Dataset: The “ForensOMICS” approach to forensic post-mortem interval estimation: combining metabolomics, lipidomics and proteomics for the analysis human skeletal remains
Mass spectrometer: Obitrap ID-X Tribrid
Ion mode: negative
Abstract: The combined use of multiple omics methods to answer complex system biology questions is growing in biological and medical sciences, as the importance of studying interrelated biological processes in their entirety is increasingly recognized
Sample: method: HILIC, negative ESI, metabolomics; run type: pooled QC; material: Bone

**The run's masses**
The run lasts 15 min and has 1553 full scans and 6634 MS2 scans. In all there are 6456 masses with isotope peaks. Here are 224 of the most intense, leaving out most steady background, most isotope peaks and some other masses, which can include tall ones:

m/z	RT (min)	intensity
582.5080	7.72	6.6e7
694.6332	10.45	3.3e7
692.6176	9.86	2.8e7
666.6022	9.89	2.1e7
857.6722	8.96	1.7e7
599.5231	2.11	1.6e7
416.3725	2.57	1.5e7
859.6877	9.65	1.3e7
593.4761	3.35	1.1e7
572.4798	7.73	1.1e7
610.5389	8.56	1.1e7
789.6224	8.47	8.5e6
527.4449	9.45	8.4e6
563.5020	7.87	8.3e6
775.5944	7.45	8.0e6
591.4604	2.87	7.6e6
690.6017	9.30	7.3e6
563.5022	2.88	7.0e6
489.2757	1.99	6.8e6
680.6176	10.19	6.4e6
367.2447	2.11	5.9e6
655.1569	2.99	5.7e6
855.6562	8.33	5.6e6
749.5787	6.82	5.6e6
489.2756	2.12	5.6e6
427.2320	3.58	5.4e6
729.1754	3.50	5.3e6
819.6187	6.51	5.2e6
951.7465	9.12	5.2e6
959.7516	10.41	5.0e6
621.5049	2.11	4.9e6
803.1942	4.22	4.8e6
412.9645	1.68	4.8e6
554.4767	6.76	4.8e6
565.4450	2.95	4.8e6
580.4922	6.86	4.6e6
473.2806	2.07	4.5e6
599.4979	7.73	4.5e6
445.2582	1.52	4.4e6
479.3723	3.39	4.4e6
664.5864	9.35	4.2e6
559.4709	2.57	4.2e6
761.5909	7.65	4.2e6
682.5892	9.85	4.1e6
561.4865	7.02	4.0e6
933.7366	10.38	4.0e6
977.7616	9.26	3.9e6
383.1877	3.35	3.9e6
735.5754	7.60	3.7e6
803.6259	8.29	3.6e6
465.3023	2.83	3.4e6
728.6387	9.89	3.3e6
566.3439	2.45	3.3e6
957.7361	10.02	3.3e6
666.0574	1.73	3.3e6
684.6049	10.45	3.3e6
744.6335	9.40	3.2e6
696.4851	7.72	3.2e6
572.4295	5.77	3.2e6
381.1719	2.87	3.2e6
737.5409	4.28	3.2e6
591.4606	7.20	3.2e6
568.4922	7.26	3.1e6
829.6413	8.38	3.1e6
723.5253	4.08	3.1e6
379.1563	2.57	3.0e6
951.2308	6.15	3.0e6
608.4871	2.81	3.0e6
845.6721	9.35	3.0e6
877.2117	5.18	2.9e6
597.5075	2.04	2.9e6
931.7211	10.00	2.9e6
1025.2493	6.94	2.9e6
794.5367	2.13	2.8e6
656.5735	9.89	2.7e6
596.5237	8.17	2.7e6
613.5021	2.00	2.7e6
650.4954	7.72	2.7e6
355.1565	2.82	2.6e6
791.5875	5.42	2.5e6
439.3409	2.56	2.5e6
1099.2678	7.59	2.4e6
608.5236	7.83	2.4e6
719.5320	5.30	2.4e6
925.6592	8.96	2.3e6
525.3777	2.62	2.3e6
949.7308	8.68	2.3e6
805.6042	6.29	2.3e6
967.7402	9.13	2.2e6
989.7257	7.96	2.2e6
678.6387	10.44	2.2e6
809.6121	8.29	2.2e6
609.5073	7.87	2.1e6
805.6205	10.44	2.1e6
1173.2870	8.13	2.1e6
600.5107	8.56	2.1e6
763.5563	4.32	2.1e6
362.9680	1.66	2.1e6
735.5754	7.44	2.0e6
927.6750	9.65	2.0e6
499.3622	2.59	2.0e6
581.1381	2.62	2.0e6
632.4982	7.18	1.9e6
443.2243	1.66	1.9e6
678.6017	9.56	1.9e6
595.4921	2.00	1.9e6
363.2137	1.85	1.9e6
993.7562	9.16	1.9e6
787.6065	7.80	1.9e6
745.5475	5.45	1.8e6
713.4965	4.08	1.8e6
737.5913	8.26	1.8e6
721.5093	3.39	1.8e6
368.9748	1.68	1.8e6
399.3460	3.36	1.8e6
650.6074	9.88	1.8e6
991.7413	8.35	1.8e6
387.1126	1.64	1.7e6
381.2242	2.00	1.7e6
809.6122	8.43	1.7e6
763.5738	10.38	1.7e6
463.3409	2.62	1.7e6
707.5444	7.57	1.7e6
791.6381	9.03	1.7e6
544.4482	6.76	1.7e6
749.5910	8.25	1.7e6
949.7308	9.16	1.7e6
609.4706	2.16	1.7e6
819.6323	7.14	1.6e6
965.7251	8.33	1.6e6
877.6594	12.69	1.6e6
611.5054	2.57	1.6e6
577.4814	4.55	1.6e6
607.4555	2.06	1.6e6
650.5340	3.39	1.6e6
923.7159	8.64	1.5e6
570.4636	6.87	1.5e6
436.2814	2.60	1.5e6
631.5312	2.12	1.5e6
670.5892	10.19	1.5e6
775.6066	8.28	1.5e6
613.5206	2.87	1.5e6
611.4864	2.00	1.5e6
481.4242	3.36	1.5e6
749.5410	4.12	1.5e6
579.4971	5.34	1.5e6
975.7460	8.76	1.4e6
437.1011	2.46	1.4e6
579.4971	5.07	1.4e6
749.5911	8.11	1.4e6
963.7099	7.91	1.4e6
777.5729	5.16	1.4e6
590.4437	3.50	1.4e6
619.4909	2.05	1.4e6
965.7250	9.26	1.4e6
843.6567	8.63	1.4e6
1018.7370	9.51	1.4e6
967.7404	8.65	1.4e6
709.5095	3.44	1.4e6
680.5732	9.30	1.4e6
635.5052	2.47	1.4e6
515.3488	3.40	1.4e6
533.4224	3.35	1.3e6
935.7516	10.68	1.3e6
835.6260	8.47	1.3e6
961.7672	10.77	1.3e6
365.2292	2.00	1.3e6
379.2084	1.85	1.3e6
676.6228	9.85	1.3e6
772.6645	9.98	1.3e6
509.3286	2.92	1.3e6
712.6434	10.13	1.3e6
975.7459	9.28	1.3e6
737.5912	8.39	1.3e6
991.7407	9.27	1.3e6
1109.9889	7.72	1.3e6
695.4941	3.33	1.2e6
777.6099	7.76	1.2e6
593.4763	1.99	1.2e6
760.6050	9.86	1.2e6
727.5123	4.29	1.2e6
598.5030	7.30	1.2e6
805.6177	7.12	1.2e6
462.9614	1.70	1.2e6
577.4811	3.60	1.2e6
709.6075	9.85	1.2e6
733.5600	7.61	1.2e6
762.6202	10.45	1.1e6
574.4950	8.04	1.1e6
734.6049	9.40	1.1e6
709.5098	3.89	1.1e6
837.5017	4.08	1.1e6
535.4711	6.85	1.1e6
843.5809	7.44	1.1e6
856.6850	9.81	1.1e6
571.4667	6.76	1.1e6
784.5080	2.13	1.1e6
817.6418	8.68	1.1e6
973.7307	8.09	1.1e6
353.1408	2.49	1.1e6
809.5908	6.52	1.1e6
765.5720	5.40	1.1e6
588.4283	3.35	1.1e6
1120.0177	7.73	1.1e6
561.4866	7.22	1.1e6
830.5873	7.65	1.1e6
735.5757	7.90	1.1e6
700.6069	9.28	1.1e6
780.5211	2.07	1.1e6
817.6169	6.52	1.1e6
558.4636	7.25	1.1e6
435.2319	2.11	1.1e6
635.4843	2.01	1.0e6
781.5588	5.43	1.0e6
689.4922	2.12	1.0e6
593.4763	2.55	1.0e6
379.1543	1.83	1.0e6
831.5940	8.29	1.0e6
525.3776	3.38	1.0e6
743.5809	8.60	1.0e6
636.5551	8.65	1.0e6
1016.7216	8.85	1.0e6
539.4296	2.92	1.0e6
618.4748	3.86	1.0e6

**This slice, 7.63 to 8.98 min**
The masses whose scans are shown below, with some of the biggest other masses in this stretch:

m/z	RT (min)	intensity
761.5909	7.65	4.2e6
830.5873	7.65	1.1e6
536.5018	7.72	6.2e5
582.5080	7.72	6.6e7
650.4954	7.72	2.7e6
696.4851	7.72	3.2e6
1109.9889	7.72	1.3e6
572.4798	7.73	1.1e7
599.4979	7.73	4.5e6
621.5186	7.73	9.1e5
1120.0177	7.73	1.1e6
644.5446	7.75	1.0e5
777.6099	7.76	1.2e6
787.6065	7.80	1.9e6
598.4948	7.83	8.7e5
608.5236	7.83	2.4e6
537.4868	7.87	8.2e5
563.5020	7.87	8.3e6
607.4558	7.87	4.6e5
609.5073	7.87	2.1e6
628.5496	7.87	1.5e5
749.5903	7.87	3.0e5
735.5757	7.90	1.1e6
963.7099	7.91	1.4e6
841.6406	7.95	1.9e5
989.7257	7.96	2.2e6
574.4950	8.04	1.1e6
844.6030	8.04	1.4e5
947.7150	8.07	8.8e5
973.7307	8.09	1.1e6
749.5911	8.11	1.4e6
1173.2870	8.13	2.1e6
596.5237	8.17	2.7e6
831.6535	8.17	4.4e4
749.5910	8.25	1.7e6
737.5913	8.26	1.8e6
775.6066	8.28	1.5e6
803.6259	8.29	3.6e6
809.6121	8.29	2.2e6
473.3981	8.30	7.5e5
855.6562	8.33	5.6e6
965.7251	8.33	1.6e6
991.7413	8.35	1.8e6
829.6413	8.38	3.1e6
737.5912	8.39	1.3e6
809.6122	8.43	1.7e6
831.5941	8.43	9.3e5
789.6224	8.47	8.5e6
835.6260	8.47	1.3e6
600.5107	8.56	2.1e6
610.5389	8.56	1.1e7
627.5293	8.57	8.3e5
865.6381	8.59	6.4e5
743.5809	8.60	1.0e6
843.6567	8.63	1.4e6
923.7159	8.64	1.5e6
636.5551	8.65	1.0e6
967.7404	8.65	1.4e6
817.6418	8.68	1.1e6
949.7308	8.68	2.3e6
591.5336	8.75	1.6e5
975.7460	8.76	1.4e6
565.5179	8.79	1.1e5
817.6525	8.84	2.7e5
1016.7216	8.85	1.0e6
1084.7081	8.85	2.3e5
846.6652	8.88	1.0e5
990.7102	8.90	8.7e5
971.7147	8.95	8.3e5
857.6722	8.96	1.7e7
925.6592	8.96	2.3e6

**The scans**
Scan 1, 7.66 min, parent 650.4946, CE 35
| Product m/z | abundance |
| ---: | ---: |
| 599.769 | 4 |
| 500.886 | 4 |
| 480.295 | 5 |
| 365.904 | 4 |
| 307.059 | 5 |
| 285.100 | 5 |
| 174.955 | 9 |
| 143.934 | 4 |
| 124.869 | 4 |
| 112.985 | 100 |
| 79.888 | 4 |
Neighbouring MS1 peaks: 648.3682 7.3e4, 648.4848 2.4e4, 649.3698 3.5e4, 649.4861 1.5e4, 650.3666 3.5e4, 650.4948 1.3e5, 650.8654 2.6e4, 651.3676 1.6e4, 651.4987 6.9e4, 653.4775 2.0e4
Tentatively the lipid Cer 34:1;O2 (C34H67NO3, [M+CF3COO]-). This ion alone may not settle the call.
Peaks: 112.985 = C2F3O2-; 480.295 = C24H41F3NO5- (C12H26 lost)

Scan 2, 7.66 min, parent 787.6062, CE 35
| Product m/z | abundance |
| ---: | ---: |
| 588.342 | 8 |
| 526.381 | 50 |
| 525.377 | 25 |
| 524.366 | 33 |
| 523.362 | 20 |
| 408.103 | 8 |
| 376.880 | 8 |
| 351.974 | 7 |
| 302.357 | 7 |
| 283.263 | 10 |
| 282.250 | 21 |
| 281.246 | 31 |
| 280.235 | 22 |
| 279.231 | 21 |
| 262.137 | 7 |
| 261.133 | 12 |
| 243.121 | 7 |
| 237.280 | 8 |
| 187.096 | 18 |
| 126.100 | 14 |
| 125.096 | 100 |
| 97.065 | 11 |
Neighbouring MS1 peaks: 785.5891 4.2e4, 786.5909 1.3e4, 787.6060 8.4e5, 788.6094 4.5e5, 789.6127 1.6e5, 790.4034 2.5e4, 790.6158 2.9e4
Tentative composition C48H83O8-.
Peaks: 97.065 = C6H9O-; 125.096 = C8H13O-; 187.096 = C9H15O4-; 243.121 = C12H19O5-; 261.133 = C12H21O6-; 279.231 = C18H31O2-; 281.246 = C18H33O2-; 283.263 = C18H35O2-; 523.362 = C30H51O7-; 525.377 = C30H53O7-

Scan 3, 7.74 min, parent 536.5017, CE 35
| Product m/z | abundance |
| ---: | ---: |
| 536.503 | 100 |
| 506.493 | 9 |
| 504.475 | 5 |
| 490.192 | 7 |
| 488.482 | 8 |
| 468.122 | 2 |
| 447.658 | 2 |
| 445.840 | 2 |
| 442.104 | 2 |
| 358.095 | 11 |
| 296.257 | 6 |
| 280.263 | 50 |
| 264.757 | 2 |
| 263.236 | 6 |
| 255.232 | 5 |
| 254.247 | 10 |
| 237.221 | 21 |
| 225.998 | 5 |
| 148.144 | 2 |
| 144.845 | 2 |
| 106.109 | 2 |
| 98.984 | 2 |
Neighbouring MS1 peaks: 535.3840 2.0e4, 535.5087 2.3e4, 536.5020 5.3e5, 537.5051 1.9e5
Comes out with scan 1, and together they fit one molecule, C34H67NO3, as [M+CF3COO]- there and [M-H]- here. Lipid Cer 34:1;O2 (C34H67NO3, [M-H]-), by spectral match.
Peaks: 237.221 = C16H29O-; 254.247 = C16H32NO-; 255.232 = C16H31O2-; 263.236 = C18H31O-; 280.263 = C18H34NO-; 296.257 = C18H34NO2-; 488.482 = C33H62NO- (CH4O2 lost); 504.475 = C33H62NO2- (CH4O lost); 506.493 = C33H64NO2- (CH2O lost); 536.503 = precursor

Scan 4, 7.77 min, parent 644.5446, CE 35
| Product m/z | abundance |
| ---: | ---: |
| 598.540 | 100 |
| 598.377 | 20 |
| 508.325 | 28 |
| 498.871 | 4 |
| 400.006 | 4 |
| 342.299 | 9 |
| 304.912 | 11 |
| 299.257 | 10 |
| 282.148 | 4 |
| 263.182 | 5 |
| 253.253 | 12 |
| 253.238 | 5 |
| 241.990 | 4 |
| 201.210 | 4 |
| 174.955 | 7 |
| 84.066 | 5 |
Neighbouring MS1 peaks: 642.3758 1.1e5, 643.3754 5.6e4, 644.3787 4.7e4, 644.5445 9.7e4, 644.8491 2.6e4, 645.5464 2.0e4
Composition C37H74NO7-; not identified further. Class: Sphingolipids.
Peaks: 253.253 = C17H33O-; 263.182 = C20H23-; 299.257 = C18H35O3-; 342.299 = C20H40NO3-; 598.540 = C36H72NO5- (CH2O2 lost)

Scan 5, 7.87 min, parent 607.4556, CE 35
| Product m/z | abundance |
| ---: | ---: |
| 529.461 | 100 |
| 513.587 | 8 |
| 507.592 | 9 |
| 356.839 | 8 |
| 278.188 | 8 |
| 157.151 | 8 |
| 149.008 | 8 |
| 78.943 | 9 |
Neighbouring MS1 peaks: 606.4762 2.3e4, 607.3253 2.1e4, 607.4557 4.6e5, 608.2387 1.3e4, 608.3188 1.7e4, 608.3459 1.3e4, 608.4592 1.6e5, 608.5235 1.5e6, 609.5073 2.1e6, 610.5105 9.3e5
Formula candidates: C36H63O7-, score 0.37. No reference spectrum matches.

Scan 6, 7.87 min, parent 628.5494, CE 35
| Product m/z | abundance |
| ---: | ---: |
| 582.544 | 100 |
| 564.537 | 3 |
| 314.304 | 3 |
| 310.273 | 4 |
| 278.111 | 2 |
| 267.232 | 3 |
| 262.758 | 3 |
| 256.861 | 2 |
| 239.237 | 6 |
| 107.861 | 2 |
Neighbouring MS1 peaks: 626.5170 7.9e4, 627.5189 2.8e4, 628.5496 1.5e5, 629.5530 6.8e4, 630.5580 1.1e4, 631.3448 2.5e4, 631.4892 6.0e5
Composition C37H74NO6-; not identified further. Class: Sphingolipids.
Peaks: 239.237 = C16H31O-; 310.273 = C19H36NO2-; 582.544 = C36H72NO4- (CH2O2 lost)

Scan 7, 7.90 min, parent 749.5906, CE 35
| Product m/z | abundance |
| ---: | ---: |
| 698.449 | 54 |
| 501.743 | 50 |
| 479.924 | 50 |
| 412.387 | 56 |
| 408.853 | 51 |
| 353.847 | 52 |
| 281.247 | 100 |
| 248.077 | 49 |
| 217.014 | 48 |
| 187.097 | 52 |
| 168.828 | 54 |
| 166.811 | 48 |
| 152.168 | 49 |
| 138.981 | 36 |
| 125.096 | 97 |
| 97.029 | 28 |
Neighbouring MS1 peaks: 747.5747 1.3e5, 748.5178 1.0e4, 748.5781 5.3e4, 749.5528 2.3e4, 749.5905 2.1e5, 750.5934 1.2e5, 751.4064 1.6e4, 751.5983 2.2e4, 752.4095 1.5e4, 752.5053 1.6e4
Composition C45H81O8-; not identified further. A better scan would help confirm this. Some main peaks are unassigned, so the spectrum may be mixed.

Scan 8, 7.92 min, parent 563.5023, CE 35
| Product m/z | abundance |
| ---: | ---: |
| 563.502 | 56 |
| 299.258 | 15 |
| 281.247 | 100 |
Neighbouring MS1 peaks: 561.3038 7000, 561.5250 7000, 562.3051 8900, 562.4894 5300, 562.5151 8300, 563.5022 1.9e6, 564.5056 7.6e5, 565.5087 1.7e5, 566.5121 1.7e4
Composition C36H67O4-; not identified further.
Peaks: 281.247 = C18H33O2-; 299.258 = C18H35O3-; 563.502 = precursor

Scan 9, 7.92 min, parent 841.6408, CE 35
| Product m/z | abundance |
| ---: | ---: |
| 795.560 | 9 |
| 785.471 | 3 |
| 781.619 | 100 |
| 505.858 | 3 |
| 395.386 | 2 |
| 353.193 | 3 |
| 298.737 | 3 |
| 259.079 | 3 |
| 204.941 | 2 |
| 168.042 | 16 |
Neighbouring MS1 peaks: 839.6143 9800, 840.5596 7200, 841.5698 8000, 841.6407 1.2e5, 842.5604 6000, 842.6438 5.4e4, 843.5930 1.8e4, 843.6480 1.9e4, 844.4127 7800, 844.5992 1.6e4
Composition C47H90N2O8P-; not identified further.
Peaks: 168.042 = C4H11NO4P-; 781.619 = C45H86N2O6P- (C2H4O2 lost)

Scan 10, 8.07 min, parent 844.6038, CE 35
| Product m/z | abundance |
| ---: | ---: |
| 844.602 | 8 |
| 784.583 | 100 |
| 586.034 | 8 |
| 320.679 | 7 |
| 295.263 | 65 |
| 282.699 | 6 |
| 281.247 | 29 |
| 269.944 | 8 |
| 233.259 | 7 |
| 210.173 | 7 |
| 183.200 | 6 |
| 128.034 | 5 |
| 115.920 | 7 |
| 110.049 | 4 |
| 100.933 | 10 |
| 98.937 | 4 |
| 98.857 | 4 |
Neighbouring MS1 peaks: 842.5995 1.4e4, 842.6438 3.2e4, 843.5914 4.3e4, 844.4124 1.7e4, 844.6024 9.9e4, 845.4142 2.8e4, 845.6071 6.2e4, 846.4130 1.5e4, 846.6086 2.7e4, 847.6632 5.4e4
phosphatidylcholine; PC 18:1_19:1; C45H86NO8P; [M+HCOO]-. Double-bond positions are not determined.
Peaks: 128.034 = C5H6NO3-; 281.247 = C18H33O2-; 295.263 = C19H35O2-; 784.583 = C44H83NO8P- (C2H4O2 lost); 844.602 = precursor

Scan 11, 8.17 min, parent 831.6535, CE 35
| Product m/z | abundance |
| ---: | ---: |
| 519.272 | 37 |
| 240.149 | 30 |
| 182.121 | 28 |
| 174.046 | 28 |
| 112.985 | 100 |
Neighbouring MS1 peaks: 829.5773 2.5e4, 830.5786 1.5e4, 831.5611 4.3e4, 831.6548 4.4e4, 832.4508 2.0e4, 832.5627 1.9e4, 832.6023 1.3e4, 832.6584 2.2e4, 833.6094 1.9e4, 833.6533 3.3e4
Tentative composition C46H90N2O8P-. The selected precursor is its M+2 isotope peak.

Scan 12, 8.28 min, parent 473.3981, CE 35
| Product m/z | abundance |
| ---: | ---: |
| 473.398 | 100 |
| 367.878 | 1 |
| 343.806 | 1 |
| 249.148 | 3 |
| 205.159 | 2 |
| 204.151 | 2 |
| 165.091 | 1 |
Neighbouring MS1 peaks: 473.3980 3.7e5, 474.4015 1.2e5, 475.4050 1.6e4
C31H53O3-; most likely C31H54O3 as [M-H]-. No structure assigned.
Peaks: 165.091 = C10H13O2-; 205.159 = C14H21O-; 249.148 = C15H21O3-; 473.398 = precursor
Possible structures for C31H54O3 [M-H]- (probability): hexadecyl 3,5-ditert-butyl-4-hydroxybenzoate, CCCCCCCCCCCCCCCCOC(=O)c1cc(C(C)(C)C)c(O)c(C(C)(C)C)c1 (0.46); hexadecyl 3,5-dibutyl-4-hydroxybenzoate, CCCCCCCCCCCCCCCCOC(=O)c1cc(CCCC)c(O)c(CCCC)c1 (0.12); hexadecyl 4-hydroxy-3,5-bis(2-methylpropyl)benzoate, CCCCCCCCCCCCCCCCOC(=O)c1cc(CC(C)C)c(O)c(CC(C)C)c1 (0.04); not listed (0.38)

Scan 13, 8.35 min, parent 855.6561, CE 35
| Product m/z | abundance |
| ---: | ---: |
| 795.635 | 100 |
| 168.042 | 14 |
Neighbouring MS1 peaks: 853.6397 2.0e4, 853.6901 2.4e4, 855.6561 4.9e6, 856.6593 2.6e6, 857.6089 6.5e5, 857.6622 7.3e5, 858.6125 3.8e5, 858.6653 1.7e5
C48H92N2O8P-; most likely C47H91N2O6P as [M+HCOO]-. No structure assigned.
Peaks: 168.042 = C4H11NO4P-; 795.635 = C46H88N2O6P- (C2H4O2 lost)

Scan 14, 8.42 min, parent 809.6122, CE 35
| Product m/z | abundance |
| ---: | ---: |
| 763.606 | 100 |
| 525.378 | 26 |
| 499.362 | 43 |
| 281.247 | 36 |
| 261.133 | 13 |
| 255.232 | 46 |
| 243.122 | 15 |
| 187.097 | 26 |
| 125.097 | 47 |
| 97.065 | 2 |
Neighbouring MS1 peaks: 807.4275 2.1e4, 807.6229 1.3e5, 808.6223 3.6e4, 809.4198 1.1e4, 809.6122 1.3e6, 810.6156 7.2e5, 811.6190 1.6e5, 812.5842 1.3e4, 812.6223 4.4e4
Composition C47H85O10-; not identified further.
Peaks: 125.097 = C8H13O-; 187.097 = C9H15O4-; 243.122 = C12H19O5-; 255.232 = C16H31O2-; 261.133 = C12H21O6-; 281.247 = C18H33O2-; 499.362 = C28H51O7-; 525.378 = C30H53O7-; 763.606 = C46H83O8- (CH2O2 lost)

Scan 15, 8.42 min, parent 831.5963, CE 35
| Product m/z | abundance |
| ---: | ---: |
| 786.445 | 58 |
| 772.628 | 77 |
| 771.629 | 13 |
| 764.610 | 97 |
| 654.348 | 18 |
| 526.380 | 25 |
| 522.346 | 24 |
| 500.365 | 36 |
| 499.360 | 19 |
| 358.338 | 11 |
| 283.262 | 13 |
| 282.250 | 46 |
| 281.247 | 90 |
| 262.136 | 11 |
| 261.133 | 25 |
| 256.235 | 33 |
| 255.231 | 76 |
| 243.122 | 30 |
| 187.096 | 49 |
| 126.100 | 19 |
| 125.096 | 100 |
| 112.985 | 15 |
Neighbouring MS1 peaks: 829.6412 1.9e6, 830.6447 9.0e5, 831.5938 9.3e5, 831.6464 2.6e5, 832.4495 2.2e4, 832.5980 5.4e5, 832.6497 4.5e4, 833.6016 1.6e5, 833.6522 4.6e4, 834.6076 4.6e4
Composition C47H84NaO10-; not identified further. This ion alone may not settle the call.
Peaks: 112.985 = C2H2NaO4-; 125.096 = C8H13O-; 255.231 = C16H31O2-; 283.262 = C18H35O2-

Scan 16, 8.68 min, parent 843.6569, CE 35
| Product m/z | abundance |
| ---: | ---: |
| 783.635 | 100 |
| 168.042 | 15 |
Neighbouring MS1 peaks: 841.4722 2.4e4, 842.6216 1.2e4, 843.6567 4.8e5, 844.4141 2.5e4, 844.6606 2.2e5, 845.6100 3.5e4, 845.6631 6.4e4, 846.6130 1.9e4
sphingomyelin; SM 41:2;O2; C46H91N2O6P; [M+HCOO]-. Sum composition; the individual chains are not resolved.
Peaks: 168.042 = C4H11NO4P-; 783.635 = C45H88N2O6P- (C2H4O2 lost)

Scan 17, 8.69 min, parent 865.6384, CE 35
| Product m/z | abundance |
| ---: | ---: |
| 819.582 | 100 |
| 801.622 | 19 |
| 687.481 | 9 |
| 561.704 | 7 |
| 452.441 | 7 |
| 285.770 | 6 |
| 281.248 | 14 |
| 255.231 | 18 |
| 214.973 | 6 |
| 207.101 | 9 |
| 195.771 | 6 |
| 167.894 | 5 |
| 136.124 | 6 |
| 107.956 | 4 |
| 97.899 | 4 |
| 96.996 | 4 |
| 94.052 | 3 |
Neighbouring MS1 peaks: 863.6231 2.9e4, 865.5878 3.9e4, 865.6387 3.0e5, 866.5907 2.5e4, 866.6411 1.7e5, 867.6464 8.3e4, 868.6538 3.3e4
Composition C47H91N2NaO8P-; not identified further. This ion alone may not settle the call.
Peaks: 255.231 = C16H31O2-; 801.622 = C46H87N2NaO5P- (CH2O2 + H2O lost); 819.582 = C46H85NaO8P- (CH6N2 lost)

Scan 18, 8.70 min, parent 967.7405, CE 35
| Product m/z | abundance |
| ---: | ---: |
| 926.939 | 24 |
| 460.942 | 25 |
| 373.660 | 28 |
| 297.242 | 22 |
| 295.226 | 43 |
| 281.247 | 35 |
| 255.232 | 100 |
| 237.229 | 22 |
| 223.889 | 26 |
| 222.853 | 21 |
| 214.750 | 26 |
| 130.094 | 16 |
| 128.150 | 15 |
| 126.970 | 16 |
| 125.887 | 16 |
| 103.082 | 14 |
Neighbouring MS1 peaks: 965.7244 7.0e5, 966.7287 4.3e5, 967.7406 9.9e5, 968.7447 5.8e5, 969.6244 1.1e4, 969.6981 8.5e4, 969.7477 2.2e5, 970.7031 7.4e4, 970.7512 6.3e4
Tentative composition C63H99O7-. This ion alone may not settle the call. Some main peaks are unassigned, so the spectrum may be mixed.

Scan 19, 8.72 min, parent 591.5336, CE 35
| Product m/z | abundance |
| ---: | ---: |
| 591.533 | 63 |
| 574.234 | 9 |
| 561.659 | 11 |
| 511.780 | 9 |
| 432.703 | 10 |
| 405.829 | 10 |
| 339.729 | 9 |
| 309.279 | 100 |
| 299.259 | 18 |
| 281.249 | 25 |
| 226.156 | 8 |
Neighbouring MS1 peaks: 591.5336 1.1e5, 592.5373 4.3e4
Composition C38H71O4-; not identified further.
Peaks: 281.249 = C18H33O2-; 299.259 = C18H35O3-; 309.279 = C20H37O2-; 591.533 = precursor

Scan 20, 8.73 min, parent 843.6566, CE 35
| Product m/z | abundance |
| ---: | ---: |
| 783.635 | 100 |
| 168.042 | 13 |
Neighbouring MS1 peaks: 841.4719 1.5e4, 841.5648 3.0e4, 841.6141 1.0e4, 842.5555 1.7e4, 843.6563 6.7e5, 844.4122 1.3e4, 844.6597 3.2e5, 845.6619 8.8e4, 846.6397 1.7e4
Lipid SM 41:2;O2 (C46H91N2O6P, [M+HCOO]-); chains and positions are not fixed.
Peaks: 168.042 = C4H11NO4P-; 783.635 = C45H88N2O6P- (C2H4O2 lost)

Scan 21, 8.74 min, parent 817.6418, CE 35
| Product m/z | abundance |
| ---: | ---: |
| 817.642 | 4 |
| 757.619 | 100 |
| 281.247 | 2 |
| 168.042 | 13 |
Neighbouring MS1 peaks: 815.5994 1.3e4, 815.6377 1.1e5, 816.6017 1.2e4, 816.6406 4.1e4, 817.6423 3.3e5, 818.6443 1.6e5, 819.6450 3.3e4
[M+HCOO]- of SM 39:1;O2, C44H89N2O6P (rule-based lipid annotation). Sum composition; the individual chains are not resolved.
Peaks: 168.042 = C4H11NO4P-; 757.619 = C43H86N2O6P- (C2H4O2 lost); 817.642 = precursor

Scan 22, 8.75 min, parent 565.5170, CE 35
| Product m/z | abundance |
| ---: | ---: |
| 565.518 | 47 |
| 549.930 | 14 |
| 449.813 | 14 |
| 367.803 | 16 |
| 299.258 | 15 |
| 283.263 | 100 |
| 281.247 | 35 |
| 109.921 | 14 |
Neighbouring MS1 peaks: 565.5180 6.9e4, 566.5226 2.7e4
Composition C36H69O4-; not identified further.
Peaks: 281.247 = C18H33O2-; 283.263 = C18H35O2-; 299.258 = C18H35O3-; 565.518 = precursor

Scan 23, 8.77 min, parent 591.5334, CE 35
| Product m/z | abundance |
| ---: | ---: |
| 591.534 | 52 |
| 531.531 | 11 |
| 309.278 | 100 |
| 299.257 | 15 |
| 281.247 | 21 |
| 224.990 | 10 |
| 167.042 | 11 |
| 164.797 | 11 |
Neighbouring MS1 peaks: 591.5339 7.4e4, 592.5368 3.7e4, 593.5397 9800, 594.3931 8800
Composition C38H71O4-; not identified further. Class: Fatty Acyls.
Peaks: 281.247 = C18H33O2-; 299.257 = C18H35O3-; 309.278 = C20H37O2-; 591.534 = precursor

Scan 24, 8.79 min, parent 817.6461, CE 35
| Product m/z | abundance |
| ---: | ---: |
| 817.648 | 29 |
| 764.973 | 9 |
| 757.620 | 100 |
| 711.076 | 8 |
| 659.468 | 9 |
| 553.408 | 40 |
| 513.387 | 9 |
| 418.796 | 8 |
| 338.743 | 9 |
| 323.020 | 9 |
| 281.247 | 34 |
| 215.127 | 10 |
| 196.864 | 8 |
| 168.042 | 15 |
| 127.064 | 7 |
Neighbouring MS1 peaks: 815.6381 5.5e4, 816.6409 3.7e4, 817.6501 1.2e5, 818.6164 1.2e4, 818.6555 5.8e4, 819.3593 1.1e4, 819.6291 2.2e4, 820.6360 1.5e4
Lipid: SM 39:1;O2 (C44H89N2O6P, [M+HCOO]-).
Peaks: 168.042 = C4H11NO4P-; 215.127 = C11H19O4-; 281.247 = C18H33O2-; 659.468 = C36H68O8P- (C9H22N2 lost); 757.620 = C43H86N2O6P- (C2H4O2 lost); 817.648 = precursor

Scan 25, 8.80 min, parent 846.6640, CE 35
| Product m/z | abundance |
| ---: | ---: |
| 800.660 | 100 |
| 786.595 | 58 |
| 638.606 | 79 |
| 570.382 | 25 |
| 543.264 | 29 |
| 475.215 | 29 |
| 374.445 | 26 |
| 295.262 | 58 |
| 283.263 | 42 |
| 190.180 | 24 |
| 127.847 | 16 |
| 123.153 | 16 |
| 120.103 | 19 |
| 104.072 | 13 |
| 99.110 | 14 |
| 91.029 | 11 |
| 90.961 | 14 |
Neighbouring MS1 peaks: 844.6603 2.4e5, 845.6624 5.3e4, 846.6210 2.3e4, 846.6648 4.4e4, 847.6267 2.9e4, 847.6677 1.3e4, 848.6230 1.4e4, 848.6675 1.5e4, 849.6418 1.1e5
Composition C47H92NO11-; not identified further.
Peaks: 104.072 = C4H10NO2-; 120.103 = C5H14NO2-; 190.180 = C10H24NO2-; 283.263 = C18H35O2-; 295.262 = C19H35O2-; 570.382 = C27H56NO11-; 638.606 = C40H80NO4-; 800.660 = C46H90NO9- (CH2O2 lost)

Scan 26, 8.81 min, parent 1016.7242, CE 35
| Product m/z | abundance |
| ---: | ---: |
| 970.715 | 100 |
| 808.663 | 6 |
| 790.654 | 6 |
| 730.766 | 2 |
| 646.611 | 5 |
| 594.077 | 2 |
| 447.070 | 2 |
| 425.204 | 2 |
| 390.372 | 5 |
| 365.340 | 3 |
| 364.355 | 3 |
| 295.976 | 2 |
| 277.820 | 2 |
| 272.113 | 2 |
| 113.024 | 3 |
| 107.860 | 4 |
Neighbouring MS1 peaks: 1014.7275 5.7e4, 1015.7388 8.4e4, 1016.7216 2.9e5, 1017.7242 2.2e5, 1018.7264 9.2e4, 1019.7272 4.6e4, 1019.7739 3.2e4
Composition C55H102NO15-; not identified further.
Peaks: 390.372 = C26H48NO-; 646.611 = C42H80NO3-; 790.654 = C48H88NO7-; 808.663 = C48H90NO8-; 970.715 = C54H100NO13- (CH2O2 lost)

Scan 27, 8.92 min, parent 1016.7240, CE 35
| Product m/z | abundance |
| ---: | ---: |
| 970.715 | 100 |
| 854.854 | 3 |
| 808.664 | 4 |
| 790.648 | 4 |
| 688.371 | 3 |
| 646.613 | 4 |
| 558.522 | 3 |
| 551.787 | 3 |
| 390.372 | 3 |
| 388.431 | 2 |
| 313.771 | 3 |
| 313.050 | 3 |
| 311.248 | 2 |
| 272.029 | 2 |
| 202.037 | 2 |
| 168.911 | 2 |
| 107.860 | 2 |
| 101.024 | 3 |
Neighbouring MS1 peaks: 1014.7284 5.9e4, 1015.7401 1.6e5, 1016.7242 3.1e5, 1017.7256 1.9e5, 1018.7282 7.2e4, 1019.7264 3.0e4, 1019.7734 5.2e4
Composition C55H102NO15-; not identified further.
Peaks: 646.613 = C42H80NO3-; 970.715 = C54H100NO13- (CH2O2 lost)

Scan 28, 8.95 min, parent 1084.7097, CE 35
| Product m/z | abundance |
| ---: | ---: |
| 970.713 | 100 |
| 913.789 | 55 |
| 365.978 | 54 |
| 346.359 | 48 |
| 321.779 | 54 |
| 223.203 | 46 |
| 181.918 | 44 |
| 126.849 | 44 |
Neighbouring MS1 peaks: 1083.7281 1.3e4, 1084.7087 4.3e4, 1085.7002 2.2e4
Composition C56H103NNaO17-; not identified further. This ion alone may not settle the call.
Peaks: 223.203 = C13H28NaO-

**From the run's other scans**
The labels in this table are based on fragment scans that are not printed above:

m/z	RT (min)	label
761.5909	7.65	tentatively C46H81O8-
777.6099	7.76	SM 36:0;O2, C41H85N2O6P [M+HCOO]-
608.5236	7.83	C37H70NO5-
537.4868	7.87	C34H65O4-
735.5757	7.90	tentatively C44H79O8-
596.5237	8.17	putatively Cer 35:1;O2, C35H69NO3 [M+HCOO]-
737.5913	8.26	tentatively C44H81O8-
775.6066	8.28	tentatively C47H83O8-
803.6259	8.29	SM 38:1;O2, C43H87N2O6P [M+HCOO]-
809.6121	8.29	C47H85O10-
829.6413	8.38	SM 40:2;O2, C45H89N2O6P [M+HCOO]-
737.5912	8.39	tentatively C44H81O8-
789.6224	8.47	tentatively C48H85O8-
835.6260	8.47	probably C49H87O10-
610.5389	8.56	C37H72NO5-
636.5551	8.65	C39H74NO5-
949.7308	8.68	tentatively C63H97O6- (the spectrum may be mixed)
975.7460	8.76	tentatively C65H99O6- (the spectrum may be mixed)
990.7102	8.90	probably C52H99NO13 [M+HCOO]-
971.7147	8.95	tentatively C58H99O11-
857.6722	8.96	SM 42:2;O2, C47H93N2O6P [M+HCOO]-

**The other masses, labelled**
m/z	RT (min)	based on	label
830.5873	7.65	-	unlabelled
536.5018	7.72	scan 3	putatively Cer 34:1;O2, C34H67NO3 [M-H]-
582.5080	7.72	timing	probably [M+HCOO]- of the molecule that gives 536.5018 (putatively Cer 34:1;O2)
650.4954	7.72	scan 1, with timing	probably [M+CF3COO]- of the molecule that gives 536.5018 (putatively Cer 34:1;O2)
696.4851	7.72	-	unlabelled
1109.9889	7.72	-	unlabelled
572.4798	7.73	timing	probably [M+Cl]- of the molecule that gives 536.5018 (putatively Cer 34:1;O2)
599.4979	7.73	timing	probably [M+NO3]- of the molecule that gives 536.5018 (putatively Cer 34:1;O2)
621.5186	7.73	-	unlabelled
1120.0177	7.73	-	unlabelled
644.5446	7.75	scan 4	C37H74NO7-
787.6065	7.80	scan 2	tentatively C48H83O8-
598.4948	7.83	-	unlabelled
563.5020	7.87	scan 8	C36H67O4-
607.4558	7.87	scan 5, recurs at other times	unlabelled (perhaps background, or a peak's tail)
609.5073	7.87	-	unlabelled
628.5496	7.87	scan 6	C37H74NO6-
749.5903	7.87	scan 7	probably C45H81O8- (the spectrum may be mixed)
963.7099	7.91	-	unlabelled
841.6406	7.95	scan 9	C47H90N2O8P-
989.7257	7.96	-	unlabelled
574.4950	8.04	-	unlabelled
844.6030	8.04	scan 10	PC 18:1_19:1, C45H86NO8P [M+HCOO]-
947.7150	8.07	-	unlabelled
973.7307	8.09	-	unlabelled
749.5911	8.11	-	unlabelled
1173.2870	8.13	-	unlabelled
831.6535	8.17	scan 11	perhaps an isotope peak of C46H90N2O8P-
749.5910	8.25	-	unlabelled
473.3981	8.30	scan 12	probably C31H54O3 [M-H]-
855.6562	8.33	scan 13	probably C47H91N2O6P [M+HCOO]-
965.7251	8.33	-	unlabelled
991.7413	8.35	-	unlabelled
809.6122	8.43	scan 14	C47H85O10-
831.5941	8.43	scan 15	probably C47H84NaO10-
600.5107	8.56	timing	probably [M+Cl]- of the molecule that gives 610.5389 (C36H71NO3)
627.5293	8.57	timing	probably [M+NO3]- of the molecule that gives 610.5389 (C36H71NO3)
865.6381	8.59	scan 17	probably C47H91N2NaO8P-
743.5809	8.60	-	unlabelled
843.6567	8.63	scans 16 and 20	SM 41:2;O2, C46H91N2O6P [M+HCOO]-
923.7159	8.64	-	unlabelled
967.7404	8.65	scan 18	tentatively C63H99O7- (the spectrum may be mixed)
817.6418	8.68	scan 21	SM 39:1;O2, C44H89N2O6P [M+HCOO]-
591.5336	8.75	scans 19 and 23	C38H71O4-
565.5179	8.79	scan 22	C36H69O4-
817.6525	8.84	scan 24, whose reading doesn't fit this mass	unlabelled
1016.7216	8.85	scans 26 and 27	C55H102NO15-
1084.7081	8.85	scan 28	probably C56H103NNaO17-
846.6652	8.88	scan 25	C47H92NO11-
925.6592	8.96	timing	probably [M+HCOO+HCOONa]- of the molecule that gives 857.6722 (SM 42:2;O2)

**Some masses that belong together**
- At 7.72 min, 5 masses probably come from one molecule, putatively Cer 34:1;O2 (C34H67NO3): 536.5018 [M-H]-, 582.5080 [M+HCOO]-, 572.4798 [M+Cl]-, 599.4979 [M+NO3]- and 650.4954 [M+CF3COO]-.
- At 8.56 min, 3 masses probably come from one molecule, C36H71NO3: 610.5389 [M+HCOO]-, 600.5107 [M+Cl]- and 627.5293 [M+NO3]-.
- At 8.96 min, 2 masses probably come from one molecule, SM 42:2;O2 (C47H93N2O6P): 857.6722 [M+HCOO]- and 925.6592 [M+HCOO+HCOONa]-.